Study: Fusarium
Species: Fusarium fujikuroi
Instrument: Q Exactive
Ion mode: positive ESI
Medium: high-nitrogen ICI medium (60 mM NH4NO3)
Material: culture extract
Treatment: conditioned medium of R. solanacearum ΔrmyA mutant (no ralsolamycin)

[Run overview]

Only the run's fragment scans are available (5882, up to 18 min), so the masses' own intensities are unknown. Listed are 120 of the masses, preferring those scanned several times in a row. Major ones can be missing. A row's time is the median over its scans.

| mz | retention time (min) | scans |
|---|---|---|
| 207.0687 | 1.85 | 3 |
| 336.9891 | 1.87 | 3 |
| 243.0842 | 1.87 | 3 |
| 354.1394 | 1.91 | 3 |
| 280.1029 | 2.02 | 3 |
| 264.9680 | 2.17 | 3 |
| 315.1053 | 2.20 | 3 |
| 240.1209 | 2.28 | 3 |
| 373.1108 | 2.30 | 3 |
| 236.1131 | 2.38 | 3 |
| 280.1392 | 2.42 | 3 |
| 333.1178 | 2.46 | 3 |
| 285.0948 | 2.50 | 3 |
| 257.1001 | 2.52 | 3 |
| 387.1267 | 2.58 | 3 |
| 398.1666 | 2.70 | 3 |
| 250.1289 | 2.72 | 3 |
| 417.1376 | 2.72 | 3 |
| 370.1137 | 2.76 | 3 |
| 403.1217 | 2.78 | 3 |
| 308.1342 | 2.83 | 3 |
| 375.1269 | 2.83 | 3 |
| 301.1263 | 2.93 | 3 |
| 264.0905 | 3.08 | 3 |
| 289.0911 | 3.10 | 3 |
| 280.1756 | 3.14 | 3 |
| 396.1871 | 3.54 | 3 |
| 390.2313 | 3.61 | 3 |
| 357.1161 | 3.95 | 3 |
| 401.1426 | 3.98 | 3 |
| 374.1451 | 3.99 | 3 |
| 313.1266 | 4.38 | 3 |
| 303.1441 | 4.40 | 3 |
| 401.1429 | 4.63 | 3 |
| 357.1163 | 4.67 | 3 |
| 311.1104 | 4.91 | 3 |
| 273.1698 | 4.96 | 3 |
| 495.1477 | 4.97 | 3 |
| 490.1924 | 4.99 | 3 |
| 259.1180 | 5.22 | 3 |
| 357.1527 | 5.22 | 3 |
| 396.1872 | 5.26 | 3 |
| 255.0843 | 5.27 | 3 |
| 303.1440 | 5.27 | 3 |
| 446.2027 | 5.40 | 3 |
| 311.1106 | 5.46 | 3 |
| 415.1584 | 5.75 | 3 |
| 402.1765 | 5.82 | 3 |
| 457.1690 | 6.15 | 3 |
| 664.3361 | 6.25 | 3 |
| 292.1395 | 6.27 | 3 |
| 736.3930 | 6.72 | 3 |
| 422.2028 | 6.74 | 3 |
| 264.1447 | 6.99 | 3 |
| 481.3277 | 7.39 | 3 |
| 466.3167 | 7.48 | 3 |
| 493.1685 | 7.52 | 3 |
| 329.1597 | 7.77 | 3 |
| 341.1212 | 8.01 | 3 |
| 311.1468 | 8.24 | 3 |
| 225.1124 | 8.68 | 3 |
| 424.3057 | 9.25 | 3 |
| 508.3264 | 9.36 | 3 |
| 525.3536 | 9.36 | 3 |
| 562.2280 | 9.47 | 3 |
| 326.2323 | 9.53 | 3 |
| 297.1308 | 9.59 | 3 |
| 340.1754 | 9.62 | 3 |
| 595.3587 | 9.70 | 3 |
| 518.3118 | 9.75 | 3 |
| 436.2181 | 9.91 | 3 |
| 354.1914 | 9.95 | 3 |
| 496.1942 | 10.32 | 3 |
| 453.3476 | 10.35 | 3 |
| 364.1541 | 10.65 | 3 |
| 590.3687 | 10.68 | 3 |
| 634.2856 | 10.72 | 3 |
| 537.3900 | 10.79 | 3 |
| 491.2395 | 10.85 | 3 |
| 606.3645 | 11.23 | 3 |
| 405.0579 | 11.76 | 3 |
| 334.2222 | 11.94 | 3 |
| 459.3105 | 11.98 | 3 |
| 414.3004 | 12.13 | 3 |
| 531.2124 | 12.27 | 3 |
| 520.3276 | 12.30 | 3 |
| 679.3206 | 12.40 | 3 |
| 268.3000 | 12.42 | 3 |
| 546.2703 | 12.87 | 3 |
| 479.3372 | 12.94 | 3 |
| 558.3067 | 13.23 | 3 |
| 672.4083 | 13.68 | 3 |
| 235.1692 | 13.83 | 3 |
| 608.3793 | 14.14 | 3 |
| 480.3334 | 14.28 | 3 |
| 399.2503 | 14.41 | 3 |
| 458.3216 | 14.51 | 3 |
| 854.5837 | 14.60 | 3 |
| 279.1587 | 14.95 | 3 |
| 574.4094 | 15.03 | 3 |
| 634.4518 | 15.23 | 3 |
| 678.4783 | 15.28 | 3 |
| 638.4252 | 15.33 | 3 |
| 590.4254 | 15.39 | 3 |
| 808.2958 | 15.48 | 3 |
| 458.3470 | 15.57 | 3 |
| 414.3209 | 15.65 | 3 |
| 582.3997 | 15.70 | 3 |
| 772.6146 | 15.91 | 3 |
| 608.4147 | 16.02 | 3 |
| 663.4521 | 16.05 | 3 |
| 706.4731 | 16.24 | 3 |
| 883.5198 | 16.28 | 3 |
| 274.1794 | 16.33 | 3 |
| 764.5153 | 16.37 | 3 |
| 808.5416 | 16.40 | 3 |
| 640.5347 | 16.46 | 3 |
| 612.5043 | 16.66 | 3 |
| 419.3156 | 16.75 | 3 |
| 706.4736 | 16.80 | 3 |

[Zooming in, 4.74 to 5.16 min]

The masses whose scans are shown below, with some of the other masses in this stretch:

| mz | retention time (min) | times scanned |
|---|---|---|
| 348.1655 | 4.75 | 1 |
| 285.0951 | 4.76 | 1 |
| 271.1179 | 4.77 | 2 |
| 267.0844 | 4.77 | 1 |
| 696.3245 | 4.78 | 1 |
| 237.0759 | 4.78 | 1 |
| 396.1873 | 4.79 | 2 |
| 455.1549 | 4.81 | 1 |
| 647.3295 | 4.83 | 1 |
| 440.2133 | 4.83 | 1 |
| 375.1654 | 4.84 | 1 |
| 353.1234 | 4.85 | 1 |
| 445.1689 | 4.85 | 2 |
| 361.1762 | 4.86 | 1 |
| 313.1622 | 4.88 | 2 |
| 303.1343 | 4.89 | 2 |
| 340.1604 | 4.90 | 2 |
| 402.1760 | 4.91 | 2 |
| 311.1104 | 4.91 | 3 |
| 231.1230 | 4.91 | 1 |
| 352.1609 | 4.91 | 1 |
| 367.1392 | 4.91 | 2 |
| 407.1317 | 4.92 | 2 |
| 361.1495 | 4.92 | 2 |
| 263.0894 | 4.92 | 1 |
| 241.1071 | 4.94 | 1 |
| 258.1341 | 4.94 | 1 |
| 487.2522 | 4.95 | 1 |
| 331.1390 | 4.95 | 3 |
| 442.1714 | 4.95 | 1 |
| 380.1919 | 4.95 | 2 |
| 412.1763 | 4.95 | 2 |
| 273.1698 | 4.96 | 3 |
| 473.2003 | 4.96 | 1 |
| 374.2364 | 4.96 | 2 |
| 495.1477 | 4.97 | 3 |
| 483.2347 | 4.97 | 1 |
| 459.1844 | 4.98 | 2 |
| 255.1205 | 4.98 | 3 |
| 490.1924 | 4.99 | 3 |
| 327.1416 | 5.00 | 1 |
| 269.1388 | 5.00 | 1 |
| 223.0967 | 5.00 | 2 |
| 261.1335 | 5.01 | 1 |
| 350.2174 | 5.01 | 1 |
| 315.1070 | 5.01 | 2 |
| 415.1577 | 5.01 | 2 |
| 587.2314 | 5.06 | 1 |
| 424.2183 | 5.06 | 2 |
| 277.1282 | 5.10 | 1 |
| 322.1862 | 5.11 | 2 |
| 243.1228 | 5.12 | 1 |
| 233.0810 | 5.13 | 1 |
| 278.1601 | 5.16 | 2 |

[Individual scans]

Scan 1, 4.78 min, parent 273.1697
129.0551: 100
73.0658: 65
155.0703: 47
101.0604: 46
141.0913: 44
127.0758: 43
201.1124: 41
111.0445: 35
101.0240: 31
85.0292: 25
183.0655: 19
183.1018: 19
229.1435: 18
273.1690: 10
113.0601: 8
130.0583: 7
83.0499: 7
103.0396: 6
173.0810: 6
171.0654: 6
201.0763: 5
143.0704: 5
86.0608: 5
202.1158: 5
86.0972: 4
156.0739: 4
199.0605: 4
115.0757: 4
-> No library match. Formula candidates: C14H25O5+ 0.75. Top candidate: [M+H]+ of C14H24O5. Under C14H25O5+: fragments: 229.1435 C12H21O4+, 201.1124 C10H17O4+, 201.0763 C9H13O5+, 183.1018 C10H15O3+, 173.0810 C8H13O4+, 171.0654 C8H11O4+, 155.0703 C8H11O3+, 141.0913 C8H13O2+, 129.0551 C6H9O3+, 127.0758 C7H11O2+, 113.0601 C6H9O2+, 111.0445 C6H7O2+, 103.0396 C4H7O3+, 101.0604 C5H9O2+, 101.0240 C4H5O3+, 85.0292 C4H5O2+, 83.0499 C5H7O+, 73.0658 C4H9O+.

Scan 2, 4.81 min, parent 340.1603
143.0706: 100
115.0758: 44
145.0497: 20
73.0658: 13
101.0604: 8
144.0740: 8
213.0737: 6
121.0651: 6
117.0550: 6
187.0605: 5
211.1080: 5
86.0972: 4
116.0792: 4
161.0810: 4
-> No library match. Formula candidates: C13H26NO9+ 0.66. Top candidate: [M+NH4]+ of C13H22O9. Under C13H26NO9+: assigned product ions: 187.0605 C8H11O5+, 145.0497 C6H9O4+, 121.0651 C8H9O+, 117.0550 C5H9O3+, 115.0758 C6H11O2+, 101.0604 C5H9O2+, 73.0658 C4H9O+.

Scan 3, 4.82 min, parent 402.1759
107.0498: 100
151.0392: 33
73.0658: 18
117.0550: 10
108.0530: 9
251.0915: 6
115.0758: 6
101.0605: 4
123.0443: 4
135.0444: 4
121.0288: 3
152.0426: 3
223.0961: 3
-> Ion formula probably C16H29NNaO9+. This ion alone may not settle the call.
Peaks:
151.0392 = C8H7O3+
117.0550 = C5H9O3+
115.0758 = C6H11O2+
107.0498 = C7H7O+
101.0605 = C5H9O2+
73.0658 = C4H9O+

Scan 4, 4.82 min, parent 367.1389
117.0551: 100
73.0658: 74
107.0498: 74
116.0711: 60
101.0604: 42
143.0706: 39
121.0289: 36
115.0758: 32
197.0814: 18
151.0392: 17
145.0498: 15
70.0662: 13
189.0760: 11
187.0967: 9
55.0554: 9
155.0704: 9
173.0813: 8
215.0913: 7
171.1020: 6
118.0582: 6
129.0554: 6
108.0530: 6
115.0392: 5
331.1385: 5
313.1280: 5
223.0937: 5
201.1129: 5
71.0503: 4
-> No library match. Formula: undetermined. Low-mass fragments fit 117.0551 C5H9O3+, 116.0711 C5H10NO2+, 115.0392 C5H7O3+, 101.0604 C5H9O2+, 73.0658 C4H9O+, 70.0662 C4H8N+, 55.0554 C4H7+.

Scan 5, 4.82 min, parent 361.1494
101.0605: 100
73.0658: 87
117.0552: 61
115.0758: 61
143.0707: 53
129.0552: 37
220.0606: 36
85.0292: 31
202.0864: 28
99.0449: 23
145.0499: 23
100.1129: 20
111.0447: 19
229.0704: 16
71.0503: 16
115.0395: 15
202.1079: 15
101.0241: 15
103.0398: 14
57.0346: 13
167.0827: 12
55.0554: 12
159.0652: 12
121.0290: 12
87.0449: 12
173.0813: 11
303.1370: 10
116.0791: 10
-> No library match. Formula: undetermined. Low-mass fragments fit 117.0552 C5H9O3+, 115.0395 C5H7O3+, 103.0398 C4H7O3+, 101.0605 C5H9O2+, 101.0241 C4H5O3+, 100.1129 C6H14N+, 99.0449 C5H7O2+, 87.0449 C4H7O2+, 85.0292 C4H5O2+, 73.0658 C4H9O+, 71.0503 C4H7O+, 57.0346 C3H5O+, 55.0554 C4H7+.

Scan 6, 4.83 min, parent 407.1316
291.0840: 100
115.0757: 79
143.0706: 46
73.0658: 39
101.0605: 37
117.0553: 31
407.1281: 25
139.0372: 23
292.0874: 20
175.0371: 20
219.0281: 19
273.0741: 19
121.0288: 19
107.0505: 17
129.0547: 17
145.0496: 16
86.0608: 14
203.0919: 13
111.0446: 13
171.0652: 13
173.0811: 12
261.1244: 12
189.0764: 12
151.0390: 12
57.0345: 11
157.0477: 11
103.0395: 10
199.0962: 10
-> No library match. Formula candidates: C14H24N4O8P+ 0.12. Low-mass fragments fit 117.0553 C5H9O3+, 107.0505 C7H7O+, 103.0395 C4H7O3+, 101.0605 C5H9O2+, 86.0608 C4H8NO+, 73.0658 C4H9O+, 57.0345 C3H5O+.

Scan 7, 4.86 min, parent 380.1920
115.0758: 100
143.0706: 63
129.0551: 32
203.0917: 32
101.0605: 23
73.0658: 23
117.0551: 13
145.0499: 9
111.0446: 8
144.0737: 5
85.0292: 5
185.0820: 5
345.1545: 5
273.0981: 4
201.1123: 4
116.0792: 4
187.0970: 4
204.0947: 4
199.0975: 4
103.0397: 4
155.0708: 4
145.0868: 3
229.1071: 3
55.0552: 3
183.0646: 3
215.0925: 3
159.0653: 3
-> Ion C16H30NO9+, likely [M+NH4]+ of C16H26O9; structure open.
Peaks:
345.1545 = C16H25O8+ (H2O + NH3 lost)
203.0917 = C9H15O5+
201.1123 = C10H17O4+
187.0970 = C9H15O4+
185.0820 = C9H13O4+
145.0499 = C6H9O4+
129.0551 = C6H9O3+
117.0551 = C5H9O3+
115.0758 = C6H11O2+
111.0446 = C6H7O2+
101.0605 = C5H9O2+
85.0292 = C4H5O2+
73.0658 = C4H9O+

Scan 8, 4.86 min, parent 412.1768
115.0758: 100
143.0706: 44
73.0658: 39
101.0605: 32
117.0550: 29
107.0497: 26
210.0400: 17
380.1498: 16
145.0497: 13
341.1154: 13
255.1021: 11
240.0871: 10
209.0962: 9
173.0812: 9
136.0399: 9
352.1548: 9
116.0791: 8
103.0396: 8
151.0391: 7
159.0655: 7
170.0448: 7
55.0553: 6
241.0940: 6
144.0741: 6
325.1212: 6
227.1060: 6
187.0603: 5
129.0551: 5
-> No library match. Formula candidates: C23H26NO6+ 0.45. Low-mass fragments fit 117.0550 C5H9O3+, 103.0396 C4H7O3+, 101.0605 C5H9O2+, 73.0658 C4H9O+, 55.0553 C4H7+.

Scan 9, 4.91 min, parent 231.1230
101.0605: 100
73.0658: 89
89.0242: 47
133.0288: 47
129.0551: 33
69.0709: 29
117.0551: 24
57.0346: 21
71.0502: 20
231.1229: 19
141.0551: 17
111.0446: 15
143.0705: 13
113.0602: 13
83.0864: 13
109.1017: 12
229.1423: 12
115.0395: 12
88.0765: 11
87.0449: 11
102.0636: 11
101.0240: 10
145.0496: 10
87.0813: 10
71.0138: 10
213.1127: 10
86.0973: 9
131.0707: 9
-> Ion formula probably C11H19O5+.
Peaks:
231.1229 = C11H19O5+ (precursor)
213.1127 = C11H17O4+ (H2O lost)
145.0496 = C6H9O4+ (C5H10O lost)
141.0551 = C7H9O3+ (C4H10O2 lost)
133.0288 = C8H5O2+
131.0707 = C6H11O3+
129.0551 = C6H9O3+
117.0551 = C5H9O3+
115.0395 = C5H7O3+
113.0602 = C6H9O2+
111.0446 = C6H7O2+
109.1017 = C8H13+
101.0605 = C5H9O2+
101.0240 = C4H5O3+
89.0242 = C3H5O3+
87.0813 = C5H11O+
87.0449 = C4H7O2+
83.0864 = C6H11+
73.0658 = C4H9O+
71.0502 = C4H7O+
71.0138 = C3H3O2+
69.0709 = C5H9+
57.0346 = C3H5O+

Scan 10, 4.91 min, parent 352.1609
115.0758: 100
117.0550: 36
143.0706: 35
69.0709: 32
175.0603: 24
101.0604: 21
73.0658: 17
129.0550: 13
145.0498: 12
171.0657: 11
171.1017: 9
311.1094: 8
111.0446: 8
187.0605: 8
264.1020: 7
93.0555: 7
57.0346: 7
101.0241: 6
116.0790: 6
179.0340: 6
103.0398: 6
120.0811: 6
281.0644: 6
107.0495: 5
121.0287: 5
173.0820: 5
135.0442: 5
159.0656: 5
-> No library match. Formula candidates: C14H26NO9+ 0.56. Under C14H26NO9+: assigned product ions: 187.0605 C8H11O5+, 179.0340 C9H7O4+, 175.0603 C7H11O5+, 173.0820 C8H13O4+, 171.1017 C9H15O3+, 171.0657 C8H11O4+, 159.0656 C7H11O4+, 145.0498 C6H9O4+, 135.0442 C8H7O2+, 129.0550 C6H9O3+, 121.0287 C7H5O2+, 117.0550 C5H9O3+, 115.0758 C6H11O2+, 111.0446 C6H7O2+, 107.0495 C7H7O+, 103.0398 C4H7O3+, 101.0604 C5H9O2+, 101.0241 C4H5O3+, 93.0555 C3H9O3+, 73.0658 C4H9O+, 69.0709 C5H9+, 57.0346 C3H5O+.

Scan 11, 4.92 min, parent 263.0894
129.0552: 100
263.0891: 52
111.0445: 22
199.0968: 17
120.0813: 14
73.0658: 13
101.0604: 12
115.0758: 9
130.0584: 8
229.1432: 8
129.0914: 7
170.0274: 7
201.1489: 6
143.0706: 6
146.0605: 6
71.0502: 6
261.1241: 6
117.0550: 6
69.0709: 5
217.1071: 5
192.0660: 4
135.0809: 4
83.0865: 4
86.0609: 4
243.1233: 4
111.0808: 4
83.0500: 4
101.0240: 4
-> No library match. Formula: undetermined. Low-mass fragments fit 120.0813 C8H10N+, 117.0550 C5H9O3+, 101.0604 C5H9O2+, 73.0658 C4H9O+, 71.0502 C4H7O+, 69.0709 C5H9+.

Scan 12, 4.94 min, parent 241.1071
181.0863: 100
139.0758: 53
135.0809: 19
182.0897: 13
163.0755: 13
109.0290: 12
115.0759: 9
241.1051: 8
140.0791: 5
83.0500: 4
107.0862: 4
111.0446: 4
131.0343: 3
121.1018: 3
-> Ion formula probably C12H17O5+.
Peaks:
241.1051 = C12H17O5+ (precursor)
181.0863 = C10H13O3+ (C2H4O2 lost)
163.0755 = C10H11O2+ (C2H6O3 lost)
139.0758 = C8H11O2+
135.0809 = C9H11O+
115.0759 = C6H11O2+
111.0446 = C6H7O2+
109.0290 = C6H5O2+
107.0862 = C8H11+
83.0500 = C5H7O+

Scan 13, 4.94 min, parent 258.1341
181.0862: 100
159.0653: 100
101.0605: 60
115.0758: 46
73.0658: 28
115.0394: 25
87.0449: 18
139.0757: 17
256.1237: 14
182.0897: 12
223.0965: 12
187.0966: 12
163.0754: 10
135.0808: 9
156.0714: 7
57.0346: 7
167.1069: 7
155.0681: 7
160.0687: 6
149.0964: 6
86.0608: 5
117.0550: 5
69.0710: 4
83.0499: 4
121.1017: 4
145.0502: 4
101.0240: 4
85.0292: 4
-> Ion C12H20NO5+, likely [M+NH4]+ of C12H16O5; structure open.
Peaks:
223.0965 = C12H15O4+ (H2O + NH3 lost)
187.0966 = C9H15O4+ (C3H5NO lost)
181.0862 = C10H13O3+ (C2H7NO2 lost)
167.1069 = C10H15O2+ (C2H5NO3 lost)
163.0754 = C10H11O2+
159.0653 = C7H11O4+ (C5H9NO lost)
149.0964 = C10H13O+
139.0757 = C8H11O2+
135.0808 = C9H11O+
117.0550 = C5H9O3+
115.0758 = C6H11O2+
115.0394 = C5H7O3+
101.0605 = C5H9O2+
87.0449 = C4H7O2+
83.0499 = C5H7O+
73.0658 = C4H9O+
69.0710 = C5H9+
57.0346 = C3H5O+

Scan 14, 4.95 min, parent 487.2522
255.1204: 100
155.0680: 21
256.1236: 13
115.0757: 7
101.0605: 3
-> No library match. Formula candidates: C22H40NaO10+ 0.20.

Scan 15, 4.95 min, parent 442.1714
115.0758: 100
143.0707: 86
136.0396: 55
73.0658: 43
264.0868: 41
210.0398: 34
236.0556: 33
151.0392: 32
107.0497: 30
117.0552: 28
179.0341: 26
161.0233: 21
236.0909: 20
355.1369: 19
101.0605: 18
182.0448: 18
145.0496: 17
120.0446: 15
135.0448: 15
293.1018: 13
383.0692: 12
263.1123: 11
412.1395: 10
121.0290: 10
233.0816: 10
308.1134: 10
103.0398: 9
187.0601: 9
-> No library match. Formula candidates: C20H28NO10+ 0.57. Under C20H28NO10+: assigned product ions: 308.1134 C15H18NO6+, 293.1018 C15H17O6+, 264.0868 C13H14NO5+, 263.1123 C11H19O7+, 236.0556 C11H10NO5+, 233.0816 C13H13O4+, 210.0398 C9H8NO5+, 187.0601 C8H11O5+, 182.0448 C8H8NO4+, 179.0341 C9H7O4+, 161.0233 C9H5O3+, 151.0392 C8H7O3+, 145.0496 C6H9O4+, 135.0448 C8H7O2+, 121.0290 C7H5O2+, 117.0552 C5H9O3+, 115.0758 C6H11O2+, 107.0497 C7H7O+, 103.0398 C4H7O3+, 101.0605 C5H9O2+, 73.0658 C4H9O+.

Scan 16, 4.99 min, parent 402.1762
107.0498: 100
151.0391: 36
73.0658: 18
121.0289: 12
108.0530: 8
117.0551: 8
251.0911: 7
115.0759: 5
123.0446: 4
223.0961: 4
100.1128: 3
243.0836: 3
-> Ion formula probably C16H29NNaO9+. This ion alone may not settle the call.
Peaks:
151.0391 = C8H7O3+
123.0446 = C7H7O2+
121.0289 = C7H5O2+
117.0551 = C5H9O3+
115.0759 = C6H11O2+
107.0498 = C7H7O+
73.0658 = C4H9O+

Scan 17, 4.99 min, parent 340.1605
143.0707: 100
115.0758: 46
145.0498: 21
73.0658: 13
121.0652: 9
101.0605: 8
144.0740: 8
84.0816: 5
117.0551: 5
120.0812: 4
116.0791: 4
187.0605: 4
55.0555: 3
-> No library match. Formula candidates: C13H26NO9+ 0.67. Top candidate: [M+NH4]+ of C13H22O9. Under C13H26NO9+: peaks explained: 145.0498 C6H9O4+, 121.0652 C8H9O+, 117.0551 C5H9O3+, 115.0758 C6H11O2+, 101.0605 C5H9O2+, 73.0658 C4H9O+.

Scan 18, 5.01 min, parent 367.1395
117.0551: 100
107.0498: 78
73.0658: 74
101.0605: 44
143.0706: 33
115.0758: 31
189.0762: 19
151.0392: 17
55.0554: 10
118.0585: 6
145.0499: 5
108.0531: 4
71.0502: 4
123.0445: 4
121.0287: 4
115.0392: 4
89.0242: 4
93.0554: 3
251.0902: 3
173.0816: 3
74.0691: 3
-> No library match. Formula candidates: C18H23O8+ 0.69; C19H19N4O4+ 0.25. Top candidate: [M+H]+ of C18H22O8. Under C18H23O8+: peaks explained: 189.0762 C8H13O5+, 151.0392 C8H7O3+, 145.0499 C6H9O4+, 123.0445 C7H7O2+, 121.0287 C7H5O2+, 117.0551 C5H9O3+, 115.0758 C6H11O2+, 107.0498 C7H7O+, 101.0605 C5H9O2+, 73.0658 C4H9O+, 71.0502 C4H7O+, 55.0554 C4H7+.

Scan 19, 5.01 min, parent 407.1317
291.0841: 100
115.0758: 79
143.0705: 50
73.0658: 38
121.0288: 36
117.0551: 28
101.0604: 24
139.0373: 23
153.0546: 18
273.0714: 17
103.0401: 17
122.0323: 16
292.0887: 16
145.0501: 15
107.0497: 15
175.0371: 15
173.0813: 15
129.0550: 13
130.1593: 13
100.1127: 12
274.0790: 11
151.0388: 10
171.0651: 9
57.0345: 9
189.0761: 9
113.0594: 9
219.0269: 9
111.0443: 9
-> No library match. Formula: undetermined. Low-mass fragments fit 130.1593 C8H20N+, 117.0551 C5H9O3+, 103.0401 C4H7O3+, 101.0604 C5H9O2+, 100.1127 C6H14N+, 73.0658 C4H9O+, 57.0345 C3H5O+.

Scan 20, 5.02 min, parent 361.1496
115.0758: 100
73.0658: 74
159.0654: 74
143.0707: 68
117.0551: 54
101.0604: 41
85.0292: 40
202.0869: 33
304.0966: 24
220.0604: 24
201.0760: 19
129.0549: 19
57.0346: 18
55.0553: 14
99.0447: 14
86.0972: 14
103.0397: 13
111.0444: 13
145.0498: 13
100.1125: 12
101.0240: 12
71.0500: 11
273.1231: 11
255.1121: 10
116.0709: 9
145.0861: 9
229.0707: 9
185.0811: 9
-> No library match. Formula candidates: C17H21N4O5+ 0.08. Low-mass fragments fit 117.0551 C5H9O3+, 116.0709 C5H10NO2+, 103.0397 C4H7O3+, 101.0604 C5H9O2+, 101.0240 C4H5O3+, 100.1125 C6H14N+, 86.0972 C5H12N+, 85.0292 C4H5O2+, 73.0658 C4H9O+, 71.0500 C4H7O+, 57.0346 C3H5O+, 55.0553 C4H7+.

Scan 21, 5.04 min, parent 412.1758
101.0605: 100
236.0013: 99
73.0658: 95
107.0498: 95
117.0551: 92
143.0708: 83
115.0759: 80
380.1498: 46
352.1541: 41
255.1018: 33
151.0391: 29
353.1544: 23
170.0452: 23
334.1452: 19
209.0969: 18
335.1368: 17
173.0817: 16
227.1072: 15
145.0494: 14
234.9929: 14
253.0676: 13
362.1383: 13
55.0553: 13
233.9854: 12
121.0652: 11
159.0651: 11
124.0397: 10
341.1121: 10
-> Ion formula probably C23H26NO6+. This ion alone may not settle the call.
Peaks:
380.1498 = C22H22NO5+ (CH4O lost)
362.1383 = C22H20NO4+
352.1541 = C21H22NO4+ (C2H4O2 lost)
335.1368 = C17H21NO6+•
334.1452 = C21H20NO3+ (C2H6O3 lost)
255.1018 = C16H15O3+
227.1072 = C15H15O2+
209.0969 = C15H13O+
173.0817 = C8H13O4+
170.0452 = C7H8NO4+
159.0651 = C7H11O4+
151.0391 = C8H7O3+
145.0494 = C6H9O4+
124.0397 = C6H6NO2+
121.0652 = C8H9O+
117.0551 = C5H9O3+
115.0759 = C6H11O2+
107.0498 = C7H7O+
101.0605 = C5H9O2+
73.0658 = C4H9O+
55.0553 = C4H7+

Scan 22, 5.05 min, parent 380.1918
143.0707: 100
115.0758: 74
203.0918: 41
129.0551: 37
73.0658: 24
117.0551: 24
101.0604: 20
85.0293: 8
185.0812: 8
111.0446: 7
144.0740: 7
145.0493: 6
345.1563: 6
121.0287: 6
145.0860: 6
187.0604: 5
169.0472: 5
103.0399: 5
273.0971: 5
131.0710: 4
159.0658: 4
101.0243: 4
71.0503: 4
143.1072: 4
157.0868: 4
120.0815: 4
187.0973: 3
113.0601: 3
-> Ion C16H30NO9+, likely [M+NH4]+ of C16H26O9; structure open.
Peaks:
345.1563 = C16H25O8+ (H2O + NH3 lost)
203.0918 = C9H15O5+
187.0604 = C8H11O5+
185.0812 = C9H13O4+
159.0658 = C7H11O4+
145.0860 = C7H13O3+
145.0493 = C6H9O4+
131.0710 = C6H11O3+
129.0551 = C6H9O3+
121.0287 = C7H5O2+
117.0551 = C5H9O3+
115.0758 = C6H11O2+
111.0446 = C6H7O2+
103.0399 = C4H7O3+
101.0604 = C5H9O2+
101.0243 = C4H5O3+
85.0293 = C4H5O2+
73.0658 = C4H9O+

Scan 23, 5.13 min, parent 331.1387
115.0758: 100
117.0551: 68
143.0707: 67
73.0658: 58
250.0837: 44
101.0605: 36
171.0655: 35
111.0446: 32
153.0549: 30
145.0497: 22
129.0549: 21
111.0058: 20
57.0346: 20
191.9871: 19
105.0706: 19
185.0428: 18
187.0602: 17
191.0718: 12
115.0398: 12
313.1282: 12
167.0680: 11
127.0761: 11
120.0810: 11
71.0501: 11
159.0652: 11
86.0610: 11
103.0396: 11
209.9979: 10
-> Formula only (level 4): C15H22O8, [M+H]+.
Peaks:
313.1282 = C15H21O7+ (H2O lost)
250.0837 = C13H14O5+•
187.0602 = C8H11O5+
171.0655 = C8H11O4+
159.0652 = C7H11O4+
153.0549 = C8H9O3+
145.0497 = C6H9O4+
129.0549 = C6H9O3+
127.0761 = C7H11O2+
117.0551 = C5H9O3+
115.0758 = C6H11O2+
115.0398 = C5H7O3+
111.0446 = C6H7O2+
105.0706 = C8H9+
103.0396 = C4H7O3+
101.0605 = C5H9O2+
73.0658 = C4H9O+
71.0501 = C4H7O+
57.0346 = C3H5O+

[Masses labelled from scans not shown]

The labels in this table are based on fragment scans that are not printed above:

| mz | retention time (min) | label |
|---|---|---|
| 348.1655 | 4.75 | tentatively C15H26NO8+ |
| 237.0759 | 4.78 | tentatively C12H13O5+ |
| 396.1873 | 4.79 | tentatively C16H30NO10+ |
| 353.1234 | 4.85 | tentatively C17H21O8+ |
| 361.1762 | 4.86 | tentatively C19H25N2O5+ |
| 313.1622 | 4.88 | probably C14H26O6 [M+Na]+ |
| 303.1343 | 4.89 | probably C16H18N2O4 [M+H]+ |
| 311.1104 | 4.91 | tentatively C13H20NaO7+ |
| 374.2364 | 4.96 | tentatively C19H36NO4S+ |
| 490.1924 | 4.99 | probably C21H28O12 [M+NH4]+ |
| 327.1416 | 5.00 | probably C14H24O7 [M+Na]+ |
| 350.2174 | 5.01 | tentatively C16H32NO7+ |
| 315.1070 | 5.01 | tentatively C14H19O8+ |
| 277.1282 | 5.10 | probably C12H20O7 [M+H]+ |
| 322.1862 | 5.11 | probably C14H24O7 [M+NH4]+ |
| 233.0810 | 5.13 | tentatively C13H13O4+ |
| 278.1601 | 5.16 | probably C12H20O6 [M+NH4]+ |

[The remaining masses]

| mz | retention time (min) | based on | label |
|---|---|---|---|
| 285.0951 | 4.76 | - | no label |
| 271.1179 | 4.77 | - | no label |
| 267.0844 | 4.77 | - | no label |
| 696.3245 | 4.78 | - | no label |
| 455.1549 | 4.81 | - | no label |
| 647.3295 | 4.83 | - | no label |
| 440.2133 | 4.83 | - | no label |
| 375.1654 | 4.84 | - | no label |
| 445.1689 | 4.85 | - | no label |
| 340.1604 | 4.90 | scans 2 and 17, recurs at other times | no label (perhaps background, or a peak's tail) |
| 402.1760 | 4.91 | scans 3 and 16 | tentatively C16H29NNaO9+ |
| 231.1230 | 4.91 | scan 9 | tentatively C11H19O5+ |
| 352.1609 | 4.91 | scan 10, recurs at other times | no label (perhaps background, or a peak's tail) |
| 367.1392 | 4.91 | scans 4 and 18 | no label |
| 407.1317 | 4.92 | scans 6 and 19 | no label |
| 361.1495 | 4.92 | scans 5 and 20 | no label |
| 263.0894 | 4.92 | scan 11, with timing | probably [M+Na]+ of the molecule that gives 258.1341 (C12H16O5) |
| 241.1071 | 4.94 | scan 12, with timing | probably [M+H]+ of the molecule that gives 258.1341 (C12H16O5) |
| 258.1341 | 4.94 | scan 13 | probably C12H16O5 [M+NH4]+ |
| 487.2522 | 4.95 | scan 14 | no label |
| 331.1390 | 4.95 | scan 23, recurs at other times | probably C15H22O8 [M+H]+ (perhaps background, or a peak's tail) |
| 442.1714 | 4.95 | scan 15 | no label |
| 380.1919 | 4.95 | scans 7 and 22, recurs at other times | probably C16H26O9 [M+NH4]+ (perhaps background, or a peak's tail) |
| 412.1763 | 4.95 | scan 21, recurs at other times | tentatively C23H26NO6+ (perhaps background, or a peak's tail) |
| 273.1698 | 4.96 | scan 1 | no label |
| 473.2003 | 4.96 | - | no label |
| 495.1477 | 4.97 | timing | probably [M+Na]+ of the molecule that gives 490.1924 (C21H28O12) |
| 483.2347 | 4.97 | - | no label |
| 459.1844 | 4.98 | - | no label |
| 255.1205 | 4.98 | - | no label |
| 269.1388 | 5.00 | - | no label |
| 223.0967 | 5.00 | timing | probably [M+H-H2O]+ of the molecule that gives 258.1341 (C12H16O5) |
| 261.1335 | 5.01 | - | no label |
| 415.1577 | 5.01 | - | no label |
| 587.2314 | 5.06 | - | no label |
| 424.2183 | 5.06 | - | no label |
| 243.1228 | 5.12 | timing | probably [M+H-H2O]+ of the molecule that gives 278.1601 (C12H20O6) |

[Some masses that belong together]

- At 4.94 min, 4 masses probably come from one molecule, C12H16O5: 258.1341 [M+NH4]+, 241.1071 [M+H]+, 263.0894 [M+Na]+ and 223.0967 [M+H-H2O]+.
- At 4.99 min, 2 masses probably come from one molecule, C21H28O12: 490.1924 [M+NH4]+ and 495.1477 [M+Na]+.
- At 5.16 min, 2 masses probably come from one molecule, C12H20O6: 278.1601 [M+NH4]+ and 243.1228 [M+H-H2O]+.